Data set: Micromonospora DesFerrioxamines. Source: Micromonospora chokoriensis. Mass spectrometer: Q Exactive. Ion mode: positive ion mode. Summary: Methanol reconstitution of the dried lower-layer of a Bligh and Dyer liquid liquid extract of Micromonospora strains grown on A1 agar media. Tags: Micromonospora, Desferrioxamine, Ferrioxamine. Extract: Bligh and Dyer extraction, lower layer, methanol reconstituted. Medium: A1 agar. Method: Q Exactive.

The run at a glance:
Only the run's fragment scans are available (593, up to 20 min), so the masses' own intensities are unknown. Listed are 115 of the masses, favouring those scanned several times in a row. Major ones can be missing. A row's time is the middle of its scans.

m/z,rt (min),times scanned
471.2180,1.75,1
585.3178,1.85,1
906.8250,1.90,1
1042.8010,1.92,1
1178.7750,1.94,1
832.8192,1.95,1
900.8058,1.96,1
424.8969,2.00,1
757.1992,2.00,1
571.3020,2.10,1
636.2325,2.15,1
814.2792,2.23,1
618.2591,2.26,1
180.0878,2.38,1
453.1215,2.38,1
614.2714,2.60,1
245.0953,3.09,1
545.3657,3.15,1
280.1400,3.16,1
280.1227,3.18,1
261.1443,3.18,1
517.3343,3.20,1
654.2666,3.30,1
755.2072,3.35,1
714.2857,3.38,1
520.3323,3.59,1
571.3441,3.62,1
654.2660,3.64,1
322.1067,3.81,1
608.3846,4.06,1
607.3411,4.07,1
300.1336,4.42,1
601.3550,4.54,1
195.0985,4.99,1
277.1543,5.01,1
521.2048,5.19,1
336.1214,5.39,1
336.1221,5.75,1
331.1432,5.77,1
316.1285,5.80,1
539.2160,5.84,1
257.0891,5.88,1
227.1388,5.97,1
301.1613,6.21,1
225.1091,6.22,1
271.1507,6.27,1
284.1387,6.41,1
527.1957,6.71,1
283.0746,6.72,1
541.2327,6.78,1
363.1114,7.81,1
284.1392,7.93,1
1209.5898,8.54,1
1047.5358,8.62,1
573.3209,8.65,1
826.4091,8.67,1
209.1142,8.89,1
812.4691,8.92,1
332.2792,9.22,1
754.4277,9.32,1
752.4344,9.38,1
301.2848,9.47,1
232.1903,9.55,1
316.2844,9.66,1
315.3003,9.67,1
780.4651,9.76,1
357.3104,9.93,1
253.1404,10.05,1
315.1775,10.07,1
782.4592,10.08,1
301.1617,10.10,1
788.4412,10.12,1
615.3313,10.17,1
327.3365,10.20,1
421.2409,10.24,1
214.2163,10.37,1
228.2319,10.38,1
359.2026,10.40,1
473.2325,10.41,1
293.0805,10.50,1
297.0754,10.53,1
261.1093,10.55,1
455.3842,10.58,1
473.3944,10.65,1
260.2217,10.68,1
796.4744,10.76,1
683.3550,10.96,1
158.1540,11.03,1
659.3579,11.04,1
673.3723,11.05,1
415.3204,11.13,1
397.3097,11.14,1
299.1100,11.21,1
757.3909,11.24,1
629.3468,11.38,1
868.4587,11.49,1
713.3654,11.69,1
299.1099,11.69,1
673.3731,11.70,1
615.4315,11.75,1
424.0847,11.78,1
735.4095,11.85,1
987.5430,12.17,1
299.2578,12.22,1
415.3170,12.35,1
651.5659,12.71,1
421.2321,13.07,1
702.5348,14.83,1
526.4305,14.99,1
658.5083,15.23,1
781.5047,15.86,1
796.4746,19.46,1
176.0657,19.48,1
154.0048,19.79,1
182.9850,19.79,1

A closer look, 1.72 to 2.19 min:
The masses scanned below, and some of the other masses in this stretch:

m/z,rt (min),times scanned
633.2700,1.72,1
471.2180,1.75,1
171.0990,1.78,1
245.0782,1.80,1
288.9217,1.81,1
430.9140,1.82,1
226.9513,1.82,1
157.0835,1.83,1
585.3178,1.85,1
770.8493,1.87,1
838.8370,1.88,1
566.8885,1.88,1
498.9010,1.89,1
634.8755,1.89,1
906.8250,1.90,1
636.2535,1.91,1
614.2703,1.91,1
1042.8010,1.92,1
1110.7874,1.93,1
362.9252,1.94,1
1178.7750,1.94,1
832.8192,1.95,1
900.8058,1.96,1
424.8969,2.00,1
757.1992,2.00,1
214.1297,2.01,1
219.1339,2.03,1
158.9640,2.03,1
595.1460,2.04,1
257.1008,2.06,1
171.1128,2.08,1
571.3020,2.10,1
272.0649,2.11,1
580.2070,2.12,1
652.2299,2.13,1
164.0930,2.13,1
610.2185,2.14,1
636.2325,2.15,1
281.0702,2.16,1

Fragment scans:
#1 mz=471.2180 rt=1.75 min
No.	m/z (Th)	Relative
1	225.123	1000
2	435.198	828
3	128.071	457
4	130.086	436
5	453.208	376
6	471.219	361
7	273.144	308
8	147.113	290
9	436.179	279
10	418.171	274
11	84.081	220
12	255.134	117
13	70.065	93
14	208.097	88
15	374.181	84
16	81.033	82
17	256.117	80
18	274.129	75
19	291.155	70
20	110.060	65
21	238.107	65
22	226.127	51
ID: The ion is C18H35N2O12+.
Fragment ions: 471.219 C18H35N2O12+ (precursor); 453.208 C18H33N2O11+ (H2O lost); 435.198 C18H31N2O10+ (2 H2O lost); 418.171 C18H28NO10+ (2 H2O + NH3 lost); 374.181 C17H28NO8+; 291.155 C12H23N2O6+ (C6H12O6 lost); 274.129 C12H20NO6+ (C6H15NO6 lost); 273.144 C12H21N2O5+ (C6H14O7 lost); 256.117 C12H18NO5+; 255.134 C12H19N2O4+; 238.107 C12H16NO4+; 225.123 C11H17N2O3+; 208.097 C11H14NO3+; 147.113 C6H15N2O2+; 130.086 C6H12NO2+; 128.071 C6H10NO2+; 110.060 C6H8NO+; 84.081 C5H10N+; 81.033 C5H5O+; 70.065 C4H8N+

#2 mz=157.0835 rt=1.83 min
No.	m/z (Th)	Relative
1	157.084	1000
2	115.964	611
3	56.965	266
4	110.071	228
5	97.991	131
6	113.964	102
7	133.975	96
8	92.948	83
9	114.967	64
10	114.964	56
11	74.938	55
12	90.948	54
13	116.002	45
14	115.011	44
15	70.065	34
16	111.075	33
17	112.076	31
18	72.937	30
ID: Small ions: 110.071 C5H8N3+. Formula: undetermined. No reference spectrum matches.

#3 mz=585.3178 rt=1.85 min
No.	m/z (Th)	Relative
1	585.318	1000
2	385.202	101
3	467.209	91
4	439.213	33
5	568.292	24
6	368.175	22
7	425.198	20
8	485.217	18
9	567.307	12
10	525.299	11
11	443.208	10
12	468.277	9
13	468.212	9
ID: Losses from the precursor: NH3 to 568.292, H2O to 567.307. Formula: undetermined. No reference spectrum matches.

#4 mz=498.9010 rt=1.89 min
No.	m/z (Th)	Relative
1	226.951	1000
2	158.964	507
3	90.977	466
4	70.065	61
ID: Reads as salt cluster ion.

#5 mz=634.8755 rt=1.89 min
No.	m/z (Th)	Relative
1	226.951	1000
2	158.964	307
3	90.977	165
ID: Reads as salt cluster ion.

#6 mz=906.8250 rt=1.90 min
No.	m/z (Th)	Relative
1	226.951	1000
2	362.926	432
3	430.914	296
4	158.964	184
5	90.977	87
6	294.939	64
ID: Reads as salt cluster ion.

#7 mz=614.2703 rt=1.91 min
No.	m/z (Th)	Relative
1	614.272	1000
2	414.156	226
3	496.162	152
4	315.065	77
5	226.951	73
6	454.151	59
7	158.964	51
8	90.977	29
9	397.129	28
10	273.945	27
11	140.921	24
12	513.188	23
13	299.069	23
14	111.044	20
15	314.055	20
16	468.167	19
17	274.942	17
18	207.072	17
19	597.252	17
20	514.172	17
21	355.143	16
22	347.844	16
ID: Small ions: 111.044 C6H7O2+. Formula: undetermined. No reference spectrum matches.

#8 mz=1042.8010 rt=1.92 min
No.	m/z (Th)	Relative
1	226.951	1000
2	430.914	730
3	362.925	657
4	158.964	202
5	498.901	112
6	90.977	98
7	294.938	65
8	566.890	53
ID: Reads as salt cluster ion.

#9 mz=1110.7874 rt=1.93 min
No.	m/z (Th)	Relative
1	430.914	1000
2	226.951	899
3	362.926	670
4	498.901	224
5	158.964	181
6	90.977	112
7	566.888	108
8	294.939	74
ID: Reads as salt cluster ion.

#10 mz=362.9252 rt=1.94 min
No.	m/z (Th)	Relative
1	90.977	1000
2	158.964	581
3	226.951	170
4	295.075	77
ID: Reads as salt cluster ion.

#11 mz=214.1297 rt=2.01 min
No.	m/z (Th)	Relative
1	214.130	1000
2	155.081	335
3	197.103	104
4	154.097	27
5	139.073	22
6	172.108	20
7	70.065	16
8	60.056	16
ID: C8H16N5O2+; most likely C8H15N5O2 as [M+H]+. No structure assigned.
Chance of each structure for C8H15N5O2 [M+H]+: 2-[3-[(2S)-3,6-dioxopiperazin-2-yl]propyl]guanidine, NC(N)=NCCCC1NC(=O)CNC1=O 43%; CC1(C)C(=O)NC(=O)N1CCN=C(N)N 3%; CN1C(=O)CNC(=O)C1CCN=C(N)N (in silico) 3%; not listed 51%
Fragment ions: 214.130 C8H16N5O2+ (precursor); 197.103 C8H13N4O2+ (NH3 lost); 172.108 C7H14N3O2+ (CH2N2 lost); 155.081 C7H11N2O2+ (CH5N3 lost); 154.097 C7H12N3O+ (CH4N2O lost); 70.065 C4H8N+ (C4H8N4O2 lost)

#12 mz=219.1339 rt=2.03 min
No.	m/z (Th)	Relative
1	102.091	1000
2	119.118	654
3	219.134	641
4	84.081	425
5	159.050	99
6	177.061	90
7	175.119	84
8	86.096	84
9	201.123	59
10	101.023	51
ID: The ion is C9H19N2O4+.
Fragment ions: 219.134 C9H19N2O4+ (precursor); 201.123 C9H17N2O3+ (H2O lost); 119.118 C5H15N2O+ (C4H4O3 lost); 102.091 C5H12NO+ (C4H7NO3 lost); 101.023 C4H5O3+ (C5H14N2O lost); 86.096 C5H12N+ (C4H7NO4 lost); 84.081 C5H10N+ (C4H9NO4 lost)

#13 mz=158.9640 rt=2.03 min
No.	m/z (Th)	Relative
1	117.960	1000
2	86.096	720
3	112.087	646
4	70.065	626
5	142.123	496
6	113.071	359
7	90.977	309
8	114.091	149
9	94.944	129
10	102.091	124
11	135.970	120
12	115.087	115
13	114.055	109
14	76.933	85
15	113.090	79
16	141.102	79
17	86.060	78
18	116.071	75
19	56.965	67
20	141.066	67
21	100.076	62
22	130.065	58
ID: Reads as salt cluster ion. This scan alone may not settle the call.

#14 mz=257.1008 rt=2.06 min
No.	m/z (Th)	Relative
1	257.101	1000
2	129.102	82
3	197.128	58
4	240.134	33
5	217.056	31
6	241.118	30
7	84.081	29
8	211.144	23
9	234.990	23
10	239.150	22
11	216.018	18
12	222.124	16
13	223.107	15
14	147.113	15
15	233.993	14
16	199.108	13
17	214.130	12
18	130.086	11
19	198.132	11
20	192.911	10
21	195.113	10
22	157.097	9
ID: Small ions: 147.113 C6H15N2O2+, 84.081 C5H10N+. Formula: undetermined. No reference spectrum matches.

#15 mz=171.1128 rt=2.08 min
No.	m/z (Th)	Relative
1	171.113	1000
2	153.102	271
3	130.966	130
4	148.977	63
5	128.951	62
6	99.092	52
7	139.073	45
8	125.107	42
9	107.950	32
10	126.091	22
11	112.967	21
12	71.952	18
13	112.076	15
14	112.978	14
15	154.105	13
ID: C8H15N2O2+; most likely C8H14N2O2 as [M+H]+. No structure assigned.
Fragment ions: 171.113 C8H15N2O2+ (precursor); 153.102 C8H13N2O+ (H2O lost); 126.091 C7H12NO+ (CH3NO lost); 125.107 C7H13N2+ (CH2O2 lost); 112.076 C6H10NO+ (C2H5NO lost); 99.092 C5H11N2+ (C3H4O2 lost)

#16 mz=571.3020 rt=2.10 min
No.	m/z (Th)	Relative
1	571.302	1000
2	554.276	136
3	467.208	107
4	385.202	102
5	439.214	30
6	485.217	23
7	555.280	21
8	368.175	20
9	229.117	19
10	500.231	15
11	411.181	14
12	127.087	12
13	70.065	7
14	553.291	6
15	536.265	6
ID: Losses from the precursor: NH3 to 554.276. Formula candidates: C32H39N6O4+ 0.60. Assuming C32H39N6O4+: fragment formulas: 554.276 C32H36N5O4+, 553.291 C32H37N6O3+, 536.265 C32H34N5O3+, 485.217 C28H29N4O4+, 467.208 C28H27N4O3+, 439.214 C27H27N4O2+, 411.181 C25H23N4O2+, 385.202 C24H25N4O+, 368.175 C24H22N3O+, 229.117 C10H17N2O4+, 127.087 C6H11N2O+, 70.065 C4H8N+. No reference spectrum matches.

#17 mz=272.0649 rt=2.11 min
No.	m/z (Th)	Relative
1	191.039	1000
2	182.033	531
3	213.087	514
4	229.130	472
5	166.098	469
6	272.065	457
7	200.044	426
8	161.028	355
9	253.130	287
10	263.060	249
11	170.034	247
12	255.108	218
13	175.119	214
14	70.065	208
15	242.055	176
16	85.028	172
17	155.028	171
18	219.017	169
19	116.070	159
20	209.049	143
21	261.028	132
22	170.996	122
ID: Losses from the precursor: CH2O to 242.055. Small ions: 116.070 C5H10NO2+, 85.028 C4H5O2+, 70.065 C4H8N+. Formula: undetermined. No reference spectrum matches.

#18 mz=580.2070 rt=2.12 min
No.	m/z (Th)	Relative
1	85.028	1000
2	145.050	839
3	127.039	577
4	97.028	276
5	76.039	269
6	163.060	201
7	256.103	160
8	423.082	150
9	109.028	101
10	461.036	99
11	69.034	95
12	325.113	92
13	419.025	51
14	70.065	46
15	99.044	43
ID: Losses from the precursor: C12H20O10 to 256.103. Small ions: 163.060 C6H11O5+, 145.050 C6H9O4+, 127.039 C6H7O3+, 109.028 C6H5O2+, 97.028 C5H5O2+, 85.028 C4H5O2+, 76.039 C2H6NO2+, 69.034 C4H5O+. Formula: undetermined. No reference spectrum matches.

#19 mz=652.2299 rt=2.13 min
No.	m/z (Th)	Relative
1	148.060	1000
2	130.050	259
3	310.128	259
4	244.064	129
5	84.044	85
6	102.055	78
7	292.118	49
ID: Small ions: 148.060 C5H10NO4+, 130.050 C5H8NO3+, 102.055 C4H8NO2+, 84.044 C4H6NO+. Formula: undetermined. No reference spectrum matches.

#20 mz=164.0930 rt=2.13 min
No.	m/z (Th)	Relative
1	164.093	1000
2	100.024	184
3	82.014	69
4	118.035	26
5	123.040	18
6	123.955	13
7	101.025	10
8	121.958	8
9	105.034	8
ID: Ion formula probably C7H10N5+. The call may need more than this one scan.

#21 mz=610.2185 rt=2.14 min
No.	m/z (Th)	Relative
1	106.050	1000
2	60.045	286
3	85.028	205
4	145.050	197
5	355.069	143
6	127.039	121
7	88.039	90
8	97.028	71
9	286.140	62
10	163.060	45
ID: Small ions: 145.050 C6H9O4+, 127.039 C6H7O3+, 106.050 C3H8NO3+, 97.028 C5H5O2+, 88.039 C3H6NO2+, 85.028 C4H5O2+, 60.045 C2H6NO+. Formula: undetermined. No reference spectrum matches.

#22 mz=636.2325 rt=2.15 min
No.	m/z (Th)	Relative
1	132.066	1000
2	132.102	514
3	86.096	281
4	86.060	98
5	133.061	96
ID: Small ions: 132.102 C6H14NO2+, 132.066 C5H10NO3+, 86.096 C5H12N+, 86.060 C4H8NO+. Formula: undetermined. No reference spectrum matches.

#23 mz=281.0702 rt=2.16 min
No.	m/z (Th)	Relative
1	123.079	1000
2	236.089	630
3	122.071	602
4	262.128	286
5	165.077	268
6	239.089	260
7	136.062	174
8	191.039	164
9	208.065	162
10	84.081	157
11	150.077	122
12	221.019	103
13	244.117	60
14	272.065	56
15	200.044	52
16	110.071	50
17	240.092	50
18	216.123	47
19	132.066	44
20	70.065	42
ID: C11H13N4O3S+; most likely C11H12N4O3S as [M+H]+. No structure assigned.
Fragment ions: 191.039 C8H7N4S+ (C3H6O3 lost); 165.077 C7H9N4O+ (C4H4O2S lost); 132.066 C5H10NO3+ (C6H3N3S lost); 123.079 C6H9N3+•; 122.071 C6H8N3+ (C5H5NO3S lost); 110.071 C5H8N3+ (C6H5NO3S lost); 84.081 C5H10N+ (C6H3N3O3S lost); 70.065 C4H8N+

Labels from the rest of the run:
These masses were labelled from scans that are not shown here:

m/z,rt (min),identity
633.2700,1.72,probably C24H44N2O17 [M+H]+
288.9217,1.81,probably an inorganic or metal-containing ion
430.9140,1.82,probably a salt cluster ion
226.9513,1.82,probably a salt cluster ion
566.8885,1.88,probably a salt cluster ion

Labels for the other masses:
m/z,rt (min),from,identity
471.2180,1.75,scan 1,C18H35N2O12+
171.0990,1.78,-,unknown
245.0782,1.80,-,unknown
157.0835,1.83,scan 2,unknown
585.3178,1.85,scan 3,unknown
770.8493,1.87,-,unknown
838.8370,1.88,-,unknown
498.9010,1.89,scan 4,probably a salt cluster ion
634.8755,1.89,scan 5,probably a salt cluster ion
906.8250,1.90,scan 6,probably a salt cluster ion
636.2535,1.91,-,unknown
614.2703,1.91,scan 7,unknown
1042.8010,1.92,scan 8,probably a salt cluster ion
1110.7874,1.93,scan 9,probably a salt cluster ion
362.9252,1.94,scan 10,probably a salt cluster ion
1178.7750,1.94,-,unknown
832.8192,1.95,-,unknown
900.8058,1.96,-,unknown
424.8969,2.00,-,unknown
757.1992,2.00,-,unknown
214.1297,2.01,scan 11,probably C8H15N5O2 [M+H]+
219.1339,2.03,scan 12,C9H19N2O4+
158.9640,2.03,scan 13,probably a salt cluster ion
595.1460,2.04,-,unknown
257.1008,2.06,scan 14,unknown
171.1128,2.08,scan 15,probably C8H14N2O2 [M+H]+
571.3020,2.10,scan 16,unknown
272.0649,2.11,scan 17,unknown
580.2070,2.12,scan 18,unknown
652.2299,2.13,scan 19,unknown
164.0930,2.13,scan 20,tentatively C7H10N5+
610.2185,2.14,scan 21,unknown
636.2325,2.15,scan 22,unknown
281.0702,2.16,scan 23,probably C11H12N4O3S [M+H]+